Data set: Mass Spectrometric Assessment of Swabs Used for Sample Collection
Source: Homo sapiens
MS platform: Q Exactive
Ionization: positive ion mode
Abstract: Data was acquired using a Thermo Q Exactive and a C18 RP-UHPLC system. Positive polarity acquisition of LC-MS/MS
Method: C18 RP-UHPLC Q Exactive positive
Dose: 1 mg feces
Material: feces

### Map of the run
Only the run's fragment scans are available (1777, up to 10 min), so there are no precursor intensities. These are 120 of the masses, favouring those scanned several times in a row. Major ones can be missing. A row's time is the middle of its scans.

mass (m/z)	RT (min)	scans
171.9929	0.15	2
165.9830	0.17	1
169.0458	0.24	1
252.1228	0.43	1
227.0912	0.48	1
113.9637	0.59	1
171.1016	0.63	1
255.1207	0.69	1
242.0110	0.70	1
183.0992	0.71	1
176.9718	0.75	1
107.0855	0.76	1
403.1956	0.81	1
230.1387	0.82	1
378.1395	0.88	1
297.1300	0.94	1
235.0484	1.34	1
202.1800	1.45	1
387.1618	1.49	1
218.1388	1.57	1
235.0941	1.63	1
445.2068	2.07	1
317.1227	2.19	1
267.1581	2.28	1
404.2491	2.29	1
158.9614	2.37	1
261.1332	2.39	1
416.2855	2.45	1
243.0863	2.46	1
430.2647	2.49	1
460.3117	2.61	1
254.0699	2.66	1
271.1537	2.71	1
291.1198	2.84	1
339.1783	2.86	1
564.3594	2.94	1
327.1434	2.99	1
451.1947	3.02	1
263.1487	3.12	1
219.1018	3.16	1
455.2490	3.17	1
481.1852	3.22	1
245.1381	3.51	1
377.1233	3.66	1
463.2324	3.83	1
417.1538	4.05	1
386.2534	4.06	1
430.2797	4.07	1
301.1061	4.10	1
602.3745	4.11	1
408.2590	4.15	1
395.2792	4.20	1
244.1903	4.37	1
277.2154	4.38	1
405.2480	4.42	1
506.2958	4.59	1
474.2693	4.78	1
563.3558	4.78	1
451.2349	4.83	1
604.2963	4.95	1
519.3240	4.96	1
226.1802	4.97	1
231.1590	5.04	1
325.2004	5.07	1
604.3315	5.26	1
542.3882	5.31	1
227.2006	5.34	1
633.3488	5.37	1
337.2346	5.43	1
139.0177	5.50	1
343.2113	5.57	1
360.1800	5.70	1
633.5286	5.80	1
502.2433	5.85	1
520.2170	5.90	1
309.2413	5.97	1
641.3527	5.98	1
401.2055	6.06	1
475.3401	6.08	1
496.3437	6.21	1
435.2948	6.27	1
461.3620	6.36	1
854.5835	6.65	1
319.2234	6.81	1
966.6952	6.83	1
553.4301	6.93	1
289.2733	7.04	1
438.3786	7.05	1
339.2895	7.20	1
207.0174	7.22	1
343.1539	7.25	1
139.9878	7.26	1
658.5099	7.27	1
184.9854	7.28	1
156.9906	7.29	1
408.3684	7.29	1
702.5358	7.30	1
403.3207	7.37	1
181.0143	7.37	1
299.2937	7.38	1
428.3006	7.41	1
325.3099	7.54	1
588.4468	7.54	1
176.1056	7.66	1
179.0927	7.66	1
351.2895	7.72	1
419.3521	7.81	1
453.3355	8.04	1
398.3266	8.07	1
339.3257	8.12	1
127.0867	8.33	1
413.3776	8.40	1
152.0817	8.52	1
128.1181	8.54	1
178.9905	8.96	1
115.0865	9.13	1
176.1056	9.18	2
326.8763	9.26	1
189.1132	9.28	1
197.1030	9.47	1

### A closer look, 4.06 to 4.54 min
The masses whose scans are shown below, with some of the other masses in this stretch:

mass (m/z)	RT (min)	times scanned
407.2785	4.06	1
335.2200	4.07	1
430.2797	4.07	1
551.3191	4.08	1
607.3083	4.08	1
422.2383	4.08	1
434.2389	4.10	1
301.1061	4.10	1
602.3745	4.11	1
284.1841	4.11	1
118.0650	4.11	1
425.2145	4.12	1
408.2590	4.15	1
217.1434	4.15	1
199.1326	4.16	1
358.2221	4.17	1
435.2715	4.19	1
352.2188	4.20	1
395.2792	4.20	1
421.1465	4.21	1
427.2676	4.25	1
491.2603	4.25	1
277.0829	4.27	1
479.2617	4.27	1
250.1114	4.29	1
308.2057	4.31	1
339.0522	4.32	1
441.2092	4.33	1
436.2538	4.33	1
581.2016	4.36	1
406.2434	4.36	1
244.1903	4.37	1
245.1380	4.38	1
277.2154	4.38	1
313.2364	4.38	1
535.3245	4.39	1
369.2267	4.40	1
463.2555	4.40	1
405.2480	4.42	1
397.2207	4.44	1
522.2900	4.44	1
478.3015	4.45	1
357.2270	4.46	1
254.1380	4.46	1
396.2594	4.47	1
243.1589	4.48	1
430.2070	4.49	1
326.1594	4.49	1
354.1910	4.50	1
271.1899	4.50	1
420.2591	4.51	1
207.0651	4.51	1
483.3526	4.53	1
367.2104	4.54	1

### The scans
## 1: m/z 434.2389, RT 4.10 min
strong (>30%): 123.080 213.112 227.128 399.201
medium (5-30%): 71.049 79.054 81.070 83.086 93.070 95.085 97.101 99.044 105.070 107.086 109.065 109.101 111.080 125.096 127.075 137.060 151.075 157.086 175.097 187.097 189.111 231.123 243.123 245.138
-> Best ion formula, uncertain: C20H36NO9+.
Peaks: 71.049 = C4H7O+; 79.054 = C6H7+; 81.070 = C6H9+; 83.086 = C6H11+; 93.070 = C7H9+; 95.085 = C7H11+; 97.101 = C7H13+; 99.044 = C5H7O2+; 105.070 = C8H9+; 107.086 = C8H11+; 109.065 = C7H9O+; 109.101 = C8H13+; 111.080 = C7H11O+; 123.080 = C8H11O+; 125.096 = C8H13O+; 127.075 = C7H11O2+; 137.060 = C8H9O2+; 151.075 = C9H11O2+; 157.086 = C8H13O3+; 175.097 = C8H15O4+; 187.097 = C9H15O4+; 189.111 = C9H17O4+; 213.112 = C11H17O4+; 227.128 = C12H19O4+; 231.123 = C11H19O5+; 243.123 = C12H19O5+; 245.138 = C12H21O5+; 399.201 = C20H31O8+ loss of H2O + NH3

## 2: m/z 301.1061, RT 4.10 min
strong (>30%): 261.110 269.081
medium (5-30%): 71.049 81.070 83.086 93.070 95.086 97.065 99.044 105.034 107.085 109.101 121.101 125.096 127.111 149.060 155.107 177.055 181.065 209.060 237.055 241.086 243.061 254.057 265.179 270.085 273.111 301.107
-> Best ion formula, uncertain: C17H17O5+. This scan alone may not settle the call.
Peaks: 71.049 = C4H7O+; 81.070 = C6H9+; 83.086 = C6H11+; 93.070 = C7H9+; 95.086 = C7H11+; 97.065 = C6H9O+; 99.044 = C5H7O2+; 105.034 = C7H5O+; 107.085 = C8H11+; 121.101 = C9H13+; 149.060 = C9H9O2+; 177.055 = C10H9O3+; 181.065 = C13H9O+; 209.060 = C14H9O2+ loss of C3H8O3; 237.055 = C15H9O3+; 241.086 = C15H13O3+ loss of C2H4O2; 269.081 = C16H13O4+ loss of CH4O; 273.111 = C16H17O4+ loss of CO; 301.107 = precursor

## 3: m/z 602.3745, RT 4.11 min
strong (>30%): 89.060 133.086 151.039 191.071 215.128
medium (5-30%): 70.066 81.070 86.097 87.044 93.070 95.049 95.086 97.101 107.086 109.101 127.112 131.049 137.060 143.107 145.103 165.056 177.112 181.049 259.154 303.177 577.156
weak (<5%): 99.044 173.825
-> Best ion formula, uncertain: C27H56NO13+.
Peaks: 70.066 = C4H8N+; 81.070 = C6H9+; 86.097 = C5H12N+; 87.044 = C4H7O2+; 89.060 = C4H9O2+; 93.070 = C7H9+; 95.049 = C6H7O+; 95.086 = C7H11+; 97.101 = C7H13+; 99.044 = C5H7O2+; 107.086 = C8H11+; 109.101 = C8H13+; 127.112 = C8H15O+; 131.049 = C9H7O+; 133.086 = C6H13O3+; 137.060 = C8H9O2+; 143.107 = C8H15O2+; 151.039 = C8H7O3+; 177.112 = C8H17O4+; 181.049 = C9H9O4+; 191.071 = C11H11O3+; 215.128 = C11H19O4+; 259.154 = C13H23O5+

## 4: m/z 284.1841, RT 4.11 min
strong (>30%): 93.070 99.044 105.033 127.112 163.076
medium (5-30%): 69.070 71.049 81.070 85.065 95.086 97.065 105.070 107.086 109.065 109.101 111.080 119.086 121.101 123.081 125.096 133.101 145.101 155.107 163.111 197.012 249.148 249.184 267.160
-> Best ion formula, uncertain: C15H26NO4+.
Peaks: 69.070 = C5H9+; 71.049 = C4H7O+; 81.070 = C6H9+; 85.065 = C5H9O+; 93.070 = C7H9+; 95.086 = C7H11+; 97.065 = C6H9O+; 99.044 = C5H7O2+; 105.033 = C7H5O+; 105.070 = C8H9+; 107.086 = C8H11+; 109.065 = C7H9O+; 109.101 = C8H13+; 111.080 = C7H11O+; 119.086 = C9H11+; 121.101 = C9H13+; 123.081 = C8H11O+; 125.096 = C8H13O+; 127.112 = C8H15O+; 133.101 = C10H13+; 145.101 = C11H13+; 155.107 = C9H15O2+; 163.111 = C11H15O+; 249.148 = C15H21O3+ loss of H2O + NH3; 267.160 = C15H23O4+ loss of NH3

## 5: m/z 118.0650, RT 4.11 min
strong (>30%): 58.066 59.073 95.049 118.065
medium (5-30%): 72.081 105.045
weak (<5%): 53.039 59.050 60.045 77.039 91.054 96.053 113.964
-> The ion is C8H8N+.

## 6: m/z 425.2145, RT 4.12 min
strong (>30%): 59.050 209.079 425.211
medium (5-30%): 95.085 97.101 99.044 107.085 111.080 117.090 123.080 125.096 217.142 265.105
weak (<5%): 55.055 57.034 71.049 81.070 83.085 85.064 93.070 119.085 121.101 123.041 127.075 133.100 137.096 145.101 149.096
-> Low-mass fragments fit 145.101 C11H13+, 133.100 C10H13+, 121.101 C9H13+, 119.085 C9H11+, 107.085 C8H11+, 97.101 C7H13+, 95.085 C7H11+, 93.070 C7H9+, 83.085 C6H11+, 81.070 C6H9+, 59.050 C3H7O+, 55.055 C4H7+. Ranked ion formulas (unconfirmed): C20H34NaO8+ 0.18. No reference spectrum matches.

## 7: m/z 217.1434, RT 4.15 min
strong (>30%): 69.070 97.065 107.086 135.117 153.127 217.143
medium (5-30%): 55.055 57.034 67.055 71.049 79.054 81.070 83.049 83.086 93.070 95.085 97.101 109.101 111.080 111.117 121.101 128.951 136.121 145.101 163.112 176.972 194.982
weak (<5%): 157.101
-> Likely Undecanedioic acid, O=C(O)CCCCCCCCCC(=O)O (C11H20O4, [M+H]+).
Candidates for C11H20O4 [M+H]+, with the chance of each: Undecanedioic acid, O=C(O)CCCCCCCCCC(=O)O 0.86; none of these 0.14
Peaks: 55.055 = C4H7+; 57.034 = C3H5O+; 67.055 = C5H7+; 69.070 = C5H9+; 71.049 = C4H7O+; 79.054 = C6H7+; 81.070 = C6H9+; 83.049 = C5H7O+; 83.086 = C6H11+; 93.070 = C7H9+; 95.085 = C7H11+; 97.065 = C6H9O+; 97.101 = C7H13+; 107.086 = C8H11+; 109.101 = C8H13+; 111.080 = C7H11O+; 111.117 = C8H15+; 121.101 = C9H13+; 135.117 = C10H15+; 145.101 = C11H13+; 153.127 = C10H17O+ loss of CH2O2 + H2O; 163.112 = C11H15O+ loss of 3 H2O; 217.143 = precursor

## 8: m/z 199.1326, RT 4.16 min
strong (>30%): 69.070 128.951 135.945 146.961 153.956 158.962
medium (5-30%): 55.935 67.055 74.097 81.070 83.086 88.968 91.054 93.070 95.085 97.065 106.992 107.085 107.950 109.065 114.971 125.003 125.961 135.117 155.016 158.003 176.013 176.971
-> Appears at about the same time as scan 7, and together they fit one molecule, C11H20O4, as [M+H]+ there and [M+H-H2O]+ here. So this ion is probably C11H19O3+.

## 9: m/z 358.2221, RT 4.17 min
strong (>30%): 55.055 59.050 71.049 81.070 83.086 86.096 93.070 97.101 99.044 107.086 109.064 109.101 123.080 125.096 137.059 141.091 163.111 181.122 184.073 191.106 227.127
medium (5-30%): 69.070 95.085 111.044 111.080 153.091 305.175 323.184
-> Losses from the precursor: H2O + NH3 to 323.184. Low-mass fragments fit 109.101 C8H13+, 107.086 C8H11+, 97.101 C7H13+, 95.085 C7H11+, 93.070 C7H9+, 86.096 C5H12N+, 83.086 C6H11+, 81.070 C6H9+, 71.049 C4H7O+, 69.070 C5H9+, 59.050 C3H7O+, 55.055 C4H7+. No confident formula. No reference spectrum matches.

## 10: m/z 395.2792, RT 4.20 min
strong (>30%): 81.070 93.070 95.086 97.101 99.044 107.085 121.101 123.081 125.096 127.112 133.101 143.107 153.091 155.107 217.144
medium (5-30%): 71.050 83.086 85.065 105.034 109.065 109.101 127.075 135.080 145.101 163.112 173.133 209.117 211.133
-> Ion C23H39O5+, likely [M+H]+ of C23H38O5; structure open. This scan alone may not settle the call.
Peaks: 71.050 = C4H7O+; 81.070 = C6H9+; 83.086 = C6H11+; 85.065 = C5H9O+; 93.070 = C7H9+; 95.086 = C7H11+; 97.101 = C7H13+; 99.044 = C5H7O2+; 105.034 = C7H5O+; 107.085 = C8H11+; 109.065 = C7H9O+; 109.101 = C8H13+; 121.101 = C9H13+; 123.081 = C8H11O+; 125.096 = C8H13O+; 127.075 = C7H11O2+; 127.112 = C8H15O+; 133.101 = C10H13+; 135.080 = C9H11O+; 143.107 = C8H15O2+; 145.101 = C11H13+; 153.091 = C9H13O2+; 155.107 = C9H15O2+; 163.112 = C11H15O+; 173.133 = C13H17+; 209.117 = C12H17O3+; 211.133 = C12H19O3+; 217.144 = C11H21O4+

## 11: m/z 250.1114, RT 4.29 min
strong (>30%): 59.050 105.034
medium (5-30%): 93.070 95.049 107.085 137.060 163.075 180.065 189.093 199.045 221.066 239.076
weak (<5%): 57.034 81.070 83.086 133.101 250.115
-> Best ion formula, uncertain: C11H16N5S+. This scan alone may not settle the call. Some main peaks are unassigned, so the spectrum may be mixed.

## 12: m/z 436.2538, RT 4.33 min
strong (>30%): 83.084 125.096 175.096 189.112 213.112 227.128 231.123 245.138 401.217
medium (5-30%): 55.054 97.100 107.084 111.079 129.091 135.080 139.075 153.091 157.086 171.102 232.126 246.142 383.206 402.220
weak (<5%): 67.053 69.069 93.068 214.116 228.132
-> Best ion formula, uncertain: C20H38NO9+.
Peaks: 55.054 = C4H7+; 67.053 = C5H7+; 69.069 = C5H9+; 125.096 = C8H13O+; 129.091 = C7H13O2+; 135.080 = C9H11O+; 139.075 = C8H11O2+; 153.091 = C9H13O2+; 157.086 = C8H13O3+; 171.102 = C9H15O3+; 175.096 = C8H15O4+; 189.112 = C9H17O4+; 213.112 = C11H17O4+; 227.128 = C12H19O4+; 231.123 = C11H19O5+; 245.138 = C12H21O5+; 383.206 = C20H31O7+ loss of 2 H2O + NH3; 401.217 = C20H33O8+ loss of H2O + NH3

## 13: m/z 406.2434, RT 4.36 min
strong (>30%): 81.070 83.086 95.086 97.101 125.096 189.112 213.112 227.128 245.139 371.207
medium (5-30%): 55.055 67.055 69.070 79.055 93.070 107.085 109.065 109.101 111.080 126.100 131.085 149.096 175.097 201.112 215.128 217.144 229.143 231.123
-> Losses from the precursor: H2O + NH3 to 371.207. Ranked ion formulas (unconfirmed): C19H36NO8+ 0.80. Top candidate: [M+NH4]+ of C19H32O8. Under C19H36NO8+: peaks explained: 371.207 C19H31O7+, 245.139 C12H21O5+, 231.123 C11H19O5+, 229.143 C12H21O4+, 227.128 C12H19O4+, 217.144 C11H21O4+, 215.128 C11H19O4+, 213.112 C11H17O4+, 201.112 C10H17O4+, 189.112 C9H17O4+, 175.097 C8H15O4+, 149.096 C10H13O+, 131.085 C10H11+, 125.096 C8H13O+, 111.080 C7H11O+, 109.101 C8H13+, 109.065 C7H9O+, 107.085 C8H11+, 97.101 C7H13+, 95.086 C7H11+, 93.070 C7H9+, 83.086 C6H11+, 81.070 C6H9+, 79.055 C6H7+, 69.070 C5H9+, 67.055 C5H7+, 55.055 C4H7+. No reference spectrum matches.

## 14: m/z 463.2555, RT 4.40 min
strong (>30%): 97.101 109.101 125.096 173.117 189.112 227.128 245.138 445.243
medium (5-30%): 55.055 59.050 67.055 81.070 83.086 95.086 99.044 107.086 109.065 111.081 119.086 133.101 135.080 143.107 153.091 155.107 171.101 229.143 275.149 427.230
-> Ranked ion formulas (unconfirmed): C22H39O10+ 0.64; C23H35N4O6+ 0.34. Top candidate: [M+H]+ of C22H38O10. Under C22H39O10+: peaks explained: 445.243 C22H37O9+, 275.149 C13H23O6+, 245.138 C12H21O5+, 229.143 C12H21O4+, 227.128 C12H19O4+, 189.112 C9H17O4+, 173.117 C9H17O3+, 171.101 C9H15O3+, 155.107 C9H15O2+, 153.091 C9H13O2+, 143.107 C8H15O2+, 135.080 C9H11O+, 133.101 C10H13+, 125.096 C8H13O+, 119.086 C9H11+, 111.081 C7H11O+, 109.101 C8H13+, 109.065 C7H9O+, 107.086 C8H11+, 99.044 C5H7O2+, 97.101 C7H13+, 95.086 C7H11+, 83.086 C6H11+, 81.070 C6H9+, 67.055 C5H7+, 59.050 C3H7O+, 55.055 C4H7+. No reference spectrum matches.

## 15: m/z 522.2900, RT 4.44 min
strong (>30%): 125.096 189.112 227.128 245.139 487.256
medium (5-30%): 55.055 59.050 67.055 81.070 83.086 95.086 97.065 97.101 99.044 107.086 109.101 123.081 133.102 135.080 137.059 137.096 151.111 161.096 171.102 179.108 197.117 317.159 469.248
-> Best ion formula, uncertain: C24H44NO11+.
Peaks: 55.055 = C4H7+; 59.050 = C3H7O+; 67.055 = C5H7+; 81.070 = C6H9+; 83.086 = C6H11+; 95.086 = C7H11+; 97.065 = C6H9O+; 97.101 = C7H13+; 99.044 = C5H7O2+; 107.086 = C8H11+; 109.101 = C8H13+; 123.081 = C8H11O+; 125.096 = C8H13O+; 133.102 = C10H13+; 135.080 = C9H11O+; 137.059 = C8H9O2+; 137.096 = C9H13O+; 151.111 = C10H15O+; 161.096 = C11H13O+; 171.102 = C9H15O3+; 179.108 = C11H15O2+; 189.112 = C9H17O4+; 197.117 = C11H17O3+; 227.128 = C12H19O4+; 245.139 = C12H21O5+; 317.159 = C15H25O7+; 487.256 = C24H39O10+ loss of H2O + NH3

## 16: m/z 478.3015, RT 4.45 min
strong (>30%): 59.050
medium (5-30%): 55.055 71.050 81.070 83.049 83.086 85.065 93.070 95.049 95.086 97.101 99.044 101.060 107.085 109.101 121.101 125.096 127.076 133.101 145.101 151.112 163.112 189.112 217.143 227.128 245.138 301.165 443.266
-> Best ion formula, uncertain: C23H44NO9+. This scan alone may not settle the call.
Peaks: 55.055 = C4H7+; 59.050 = C3H7O+; 71.050 = C4H7O+; 81.070 = C6H9+; 83.049 = C5H7O+; 83.086 = C6H11+; 85.065 = C5H9O+; 93.070 = C7H9+; 95.049 = C6H7O+; 95.086 = C7H11+; 97.101 = C7H13+; 99.044 = C5H7O2+; 101.060 = C5H9O2+; 107.085 = C8H11+; 109.101 = C8H13+; 121.101 = C9H13+; 125.096 = C8H13O+; 127.076 = C7H11O2+; 133.101 = C10H13+; 145.101 = C11H13+; 151.112 = C10H15O+; 163.112 = C11H15O+; 189.112 = C9H17O4+; 217.143 = C11H21O4+; 227.128 = C12H19O4+; 245.138 = C12H21O5+; 301.165 = C15H25O6+; 443.266 = C23H39O8+ loss of H2O + NH3

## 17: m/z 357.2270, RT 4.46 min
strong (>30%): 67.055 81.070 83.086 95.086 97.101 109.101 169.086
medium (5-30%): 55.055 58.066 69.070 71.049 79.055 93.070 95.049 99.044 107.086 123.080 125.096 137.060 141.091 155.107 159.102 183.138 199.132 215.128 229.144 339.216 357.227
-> Ion C19H33O6+, likely [M+H]+ of C19H32O6; structure open. This scan alone may not settle the call.
Peaks: 55.055 = C4H7+; 67.055 = C5H7+; 69.070 = C5H9+; 71.049 = C4H7O+; 79.055 = C6H7+; 81.070 = C6H9+; 83.086 = C6H11+; 93.070 = C7H9+; 95.049 = C6H7O+; 95.086 = C7H11+; 97.101 = C7H13+; 99.044 = C5H7O2+; 107.086 = C8H11+; 109.101 = C8H13+; 123.080 = C8H11O+; 125.096 = C8H13O+; 137.060 = C8H9O2+; 141.091 = C8H13O2+; 155.107 = C9H15O2+; 159.102 = C8H15O3+; 169.086 = C9H13O3+; 183.138 = C11H19O2+; 199.132 = C11H19O3+; 215.128 = C11H19O4+; 229.144 = C12H21O4+; 339.216 = C19H31O5+ loss of H2O; 357.227 = precursor

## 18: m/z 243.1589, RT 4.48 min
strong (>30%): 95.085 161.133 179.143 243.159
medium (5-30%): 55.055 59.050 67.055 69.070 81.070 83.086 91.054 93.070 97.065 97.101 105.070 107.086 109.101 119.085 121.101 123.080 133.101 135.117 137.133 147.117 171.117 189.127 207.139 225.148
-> A weak lead: FA 13:2;O2, C13H22O4, [M+H]+.
Peaks: 55.055 = C4H7+; 59.050 = C3H7O+; 67.055 = C5H7+; 69.070 = C5H9+; 81.070 = C6H9+; 83.086 = C6H11+; 91.054 = C7H7+; 93.070 = C7H9+; 95.085 = C7H11+; 97.065 = C6H9O+; 97.101 = C7H13+; 105.070 = C8H9+; 107.086 = C8H11+; 109.101 = C8H13+; 119.085 = C9H11+; 121.101 = C9H13+; 123.080 = C8H11O+; 133.101 = C10H13+; 135.117 = C10H15+; 137.133 = C10H17+; 147.117 = C11H15+; 161.133 = C12H17+; 171.117 = C13H15+; 179.143 = C12H19O+ loss of CH2O2 + H2O; 189.127 = C13H17O+ loss of 3 H2O; 207.139 = C13H19O2+ loss of 2 H2O; 225.148 = C13H21O3+ loss of H2O; 243.159 = precursor

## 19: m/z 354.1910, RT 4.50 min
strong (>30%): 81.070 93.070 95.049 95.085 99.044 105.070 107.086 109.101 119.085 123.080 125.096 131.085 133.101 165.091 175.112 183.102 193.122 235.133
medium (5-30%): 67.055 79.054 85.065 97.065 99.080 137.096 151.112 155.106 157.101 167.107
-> Best ion formula, uncertain: C18H28NO6+.
Peaks: 67.055 = C5H7+; 79.054 = C6H7+; 81.070 = C6H9+; 85.065 = C5H9O+; 93.070 = C7H9+; 95.049 = C6H7O+; 95.085 = C7H11+; 97.065 = C6H9O+; 99.044 = C5H7O2+; 99.080 = C6H11O+; 105.070 = C8H9+; 107.086 = C8H11+; 109.101 = C8H13+; 119.085 = C9H11+; 123.080 = C8H11O+; 125.096 = C8H13O+; 131.085 = C10H11+; 133.101 = C10H13+; 137.096 = C9H13O+; 151.112 = C10H15O+; 155.106 = C9H15O2+; 157.101 = C12H13+; 165.091 = C10H13O2+; 167.107 = C10H15O2+; 175.112 = C12H15O+; 183.102 = C10H15O3+; 193.122 = C12H17O2+; 235.133 = C14H19O3+

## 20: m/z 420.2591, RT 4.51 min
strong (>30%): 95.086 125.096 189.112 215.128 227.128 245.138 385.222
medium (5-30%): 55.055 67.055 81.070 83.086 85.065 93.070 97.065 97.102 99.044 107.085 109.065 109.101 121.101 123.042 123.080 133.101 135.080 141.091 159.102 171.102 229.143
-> Best ion formula, uncertain: C20H38NO8+.
Peaks: 55.055 = C4H7+; 67.055 = C5H7+; 81.070 = C6H9+; 83.086 = C6H11+; 85.065 = C5H9O+; 93.070 = C7H9+; 95.086 = C7H11+; 97.065 = C6H9O+; 97.102 = C7H13+; 99.044 = C5H7O2+; 107.085 = C8H11+; 109.065 = C7H9O+; 109.101 = C8H13+; 121.101 = C9H13+; 123.080 = C8H11O+; 125.096 = C8H13O+; 133.101 = C10H13+; 135.080 = C9H11O+; 141.091 = C8H13O2+; 159.102 = C8H15O3+; 171.102 = C9H15O3+; 189.112 = C9H17O4+; 215.128 = C11H19O4+; 227.128 = C12H19O4+; 229.143 = C12H21O4+; 245.138 = C12H21O5+; 385.222 = C20H33O7+ loss of H2O + NH3

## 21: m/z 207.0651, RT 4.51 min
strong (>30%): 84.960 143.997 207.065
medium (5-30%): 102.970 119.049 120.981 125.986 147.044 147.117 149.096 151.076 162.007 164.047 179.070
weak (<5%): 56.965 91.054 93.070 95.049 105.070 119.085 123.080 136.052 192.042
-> The ion is C11H11O4+. Some main peaks are unassigned, so the spectrum may be mixed.

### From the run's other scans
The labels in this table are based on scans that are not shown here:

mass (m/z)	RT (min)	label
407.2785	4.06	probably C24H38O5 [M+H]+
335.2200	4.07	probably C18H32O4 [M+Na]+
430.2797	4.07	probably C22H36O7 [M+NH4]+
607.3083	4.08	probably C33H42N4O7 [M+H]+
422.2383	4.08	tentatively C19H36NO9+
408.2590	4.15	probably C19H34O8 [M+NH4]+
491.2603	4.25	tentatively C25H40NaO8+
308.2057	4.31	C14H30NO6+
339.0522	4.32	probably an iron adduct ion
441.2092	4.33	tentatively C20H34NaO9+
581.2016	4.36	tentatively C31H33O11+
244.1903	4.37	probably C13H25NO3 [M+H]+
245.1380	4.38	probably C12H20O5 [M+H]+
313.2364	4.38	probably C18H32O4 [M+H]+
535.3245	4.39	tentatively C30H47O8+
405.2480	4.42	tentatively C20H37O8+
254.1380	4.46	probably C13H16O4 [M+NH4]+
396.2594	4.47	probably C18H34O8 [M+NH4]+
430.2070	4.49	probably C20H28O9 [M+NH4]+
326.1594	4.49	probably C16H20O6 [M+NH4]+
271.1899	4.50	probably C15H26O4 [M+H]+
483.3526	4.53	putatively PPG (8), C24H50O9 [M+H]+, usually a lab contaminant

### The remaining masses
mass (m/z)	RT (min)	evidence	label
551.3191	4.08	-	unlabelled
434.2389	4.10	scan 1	tentatively C20H36NO9+
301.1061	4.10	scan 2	tentatively C17H17O5+
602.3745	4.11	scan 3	tentatively C27H56NO13+
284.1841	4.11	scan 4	tentatively C15H26NO4+
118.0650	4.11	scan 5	probably C8H8N+
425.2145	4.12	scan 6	unlabelled
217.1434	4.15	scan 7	likely Undecanedioic acid, C11H20O4 [M+H]+
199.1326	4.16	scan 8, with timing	probably [M+H-H2O]+ of the molecule that gives 217.1434 (likely Undecanedioic acid)
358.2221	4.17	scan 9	unlabelled
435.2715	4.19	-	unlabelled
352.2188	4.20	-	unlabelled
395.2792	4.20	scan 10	probably C23H38O5 [M+H]+
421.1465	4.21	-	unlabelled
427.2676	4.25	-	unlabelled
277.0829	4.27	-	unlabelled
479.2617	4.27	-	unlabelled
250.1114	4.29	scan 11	tentatively C11H16N5S+ (the spectrum may be mixed)
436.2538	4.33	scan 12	tentatively C20H38NO9+
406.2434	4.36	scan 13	unlabelled
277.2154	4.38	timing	probably [M+H-2H2O]+ of the molecule that gives 313.2364 (C18H32O4)
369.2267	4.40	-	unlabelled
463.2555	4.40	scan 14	unlabelled
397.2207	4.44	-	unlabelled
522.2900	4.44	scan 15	tentatively C24H44NO11+
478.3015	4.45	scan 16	tentatively C23H44NO9+
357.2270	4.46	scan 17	probably C19H32O6 [M+H]+
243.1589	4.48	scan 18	tentatively FA 13:2;O2, C13H22O4 [M+H]+
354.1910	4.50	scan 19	tentatively C18H28NO6+
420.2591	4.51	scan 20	tentatively C20H38NO8+
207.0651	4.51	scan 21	probably C11H11O4+ (the spectrum may be mixed)
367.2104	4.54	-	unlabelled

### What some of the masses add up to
- At 4.15 min, 2 masses probably come from one molecule, likely Undecanedioic acid (C11H20O4): 217.1434 [M+H]+ and 199.1326 [M+H-H2O]+.
- At 4.38 min, 2 masses probably come from one molecule, C18H32O4: 313.2364 [M+H]+ and 277.2154 [M+H-2H2O]+.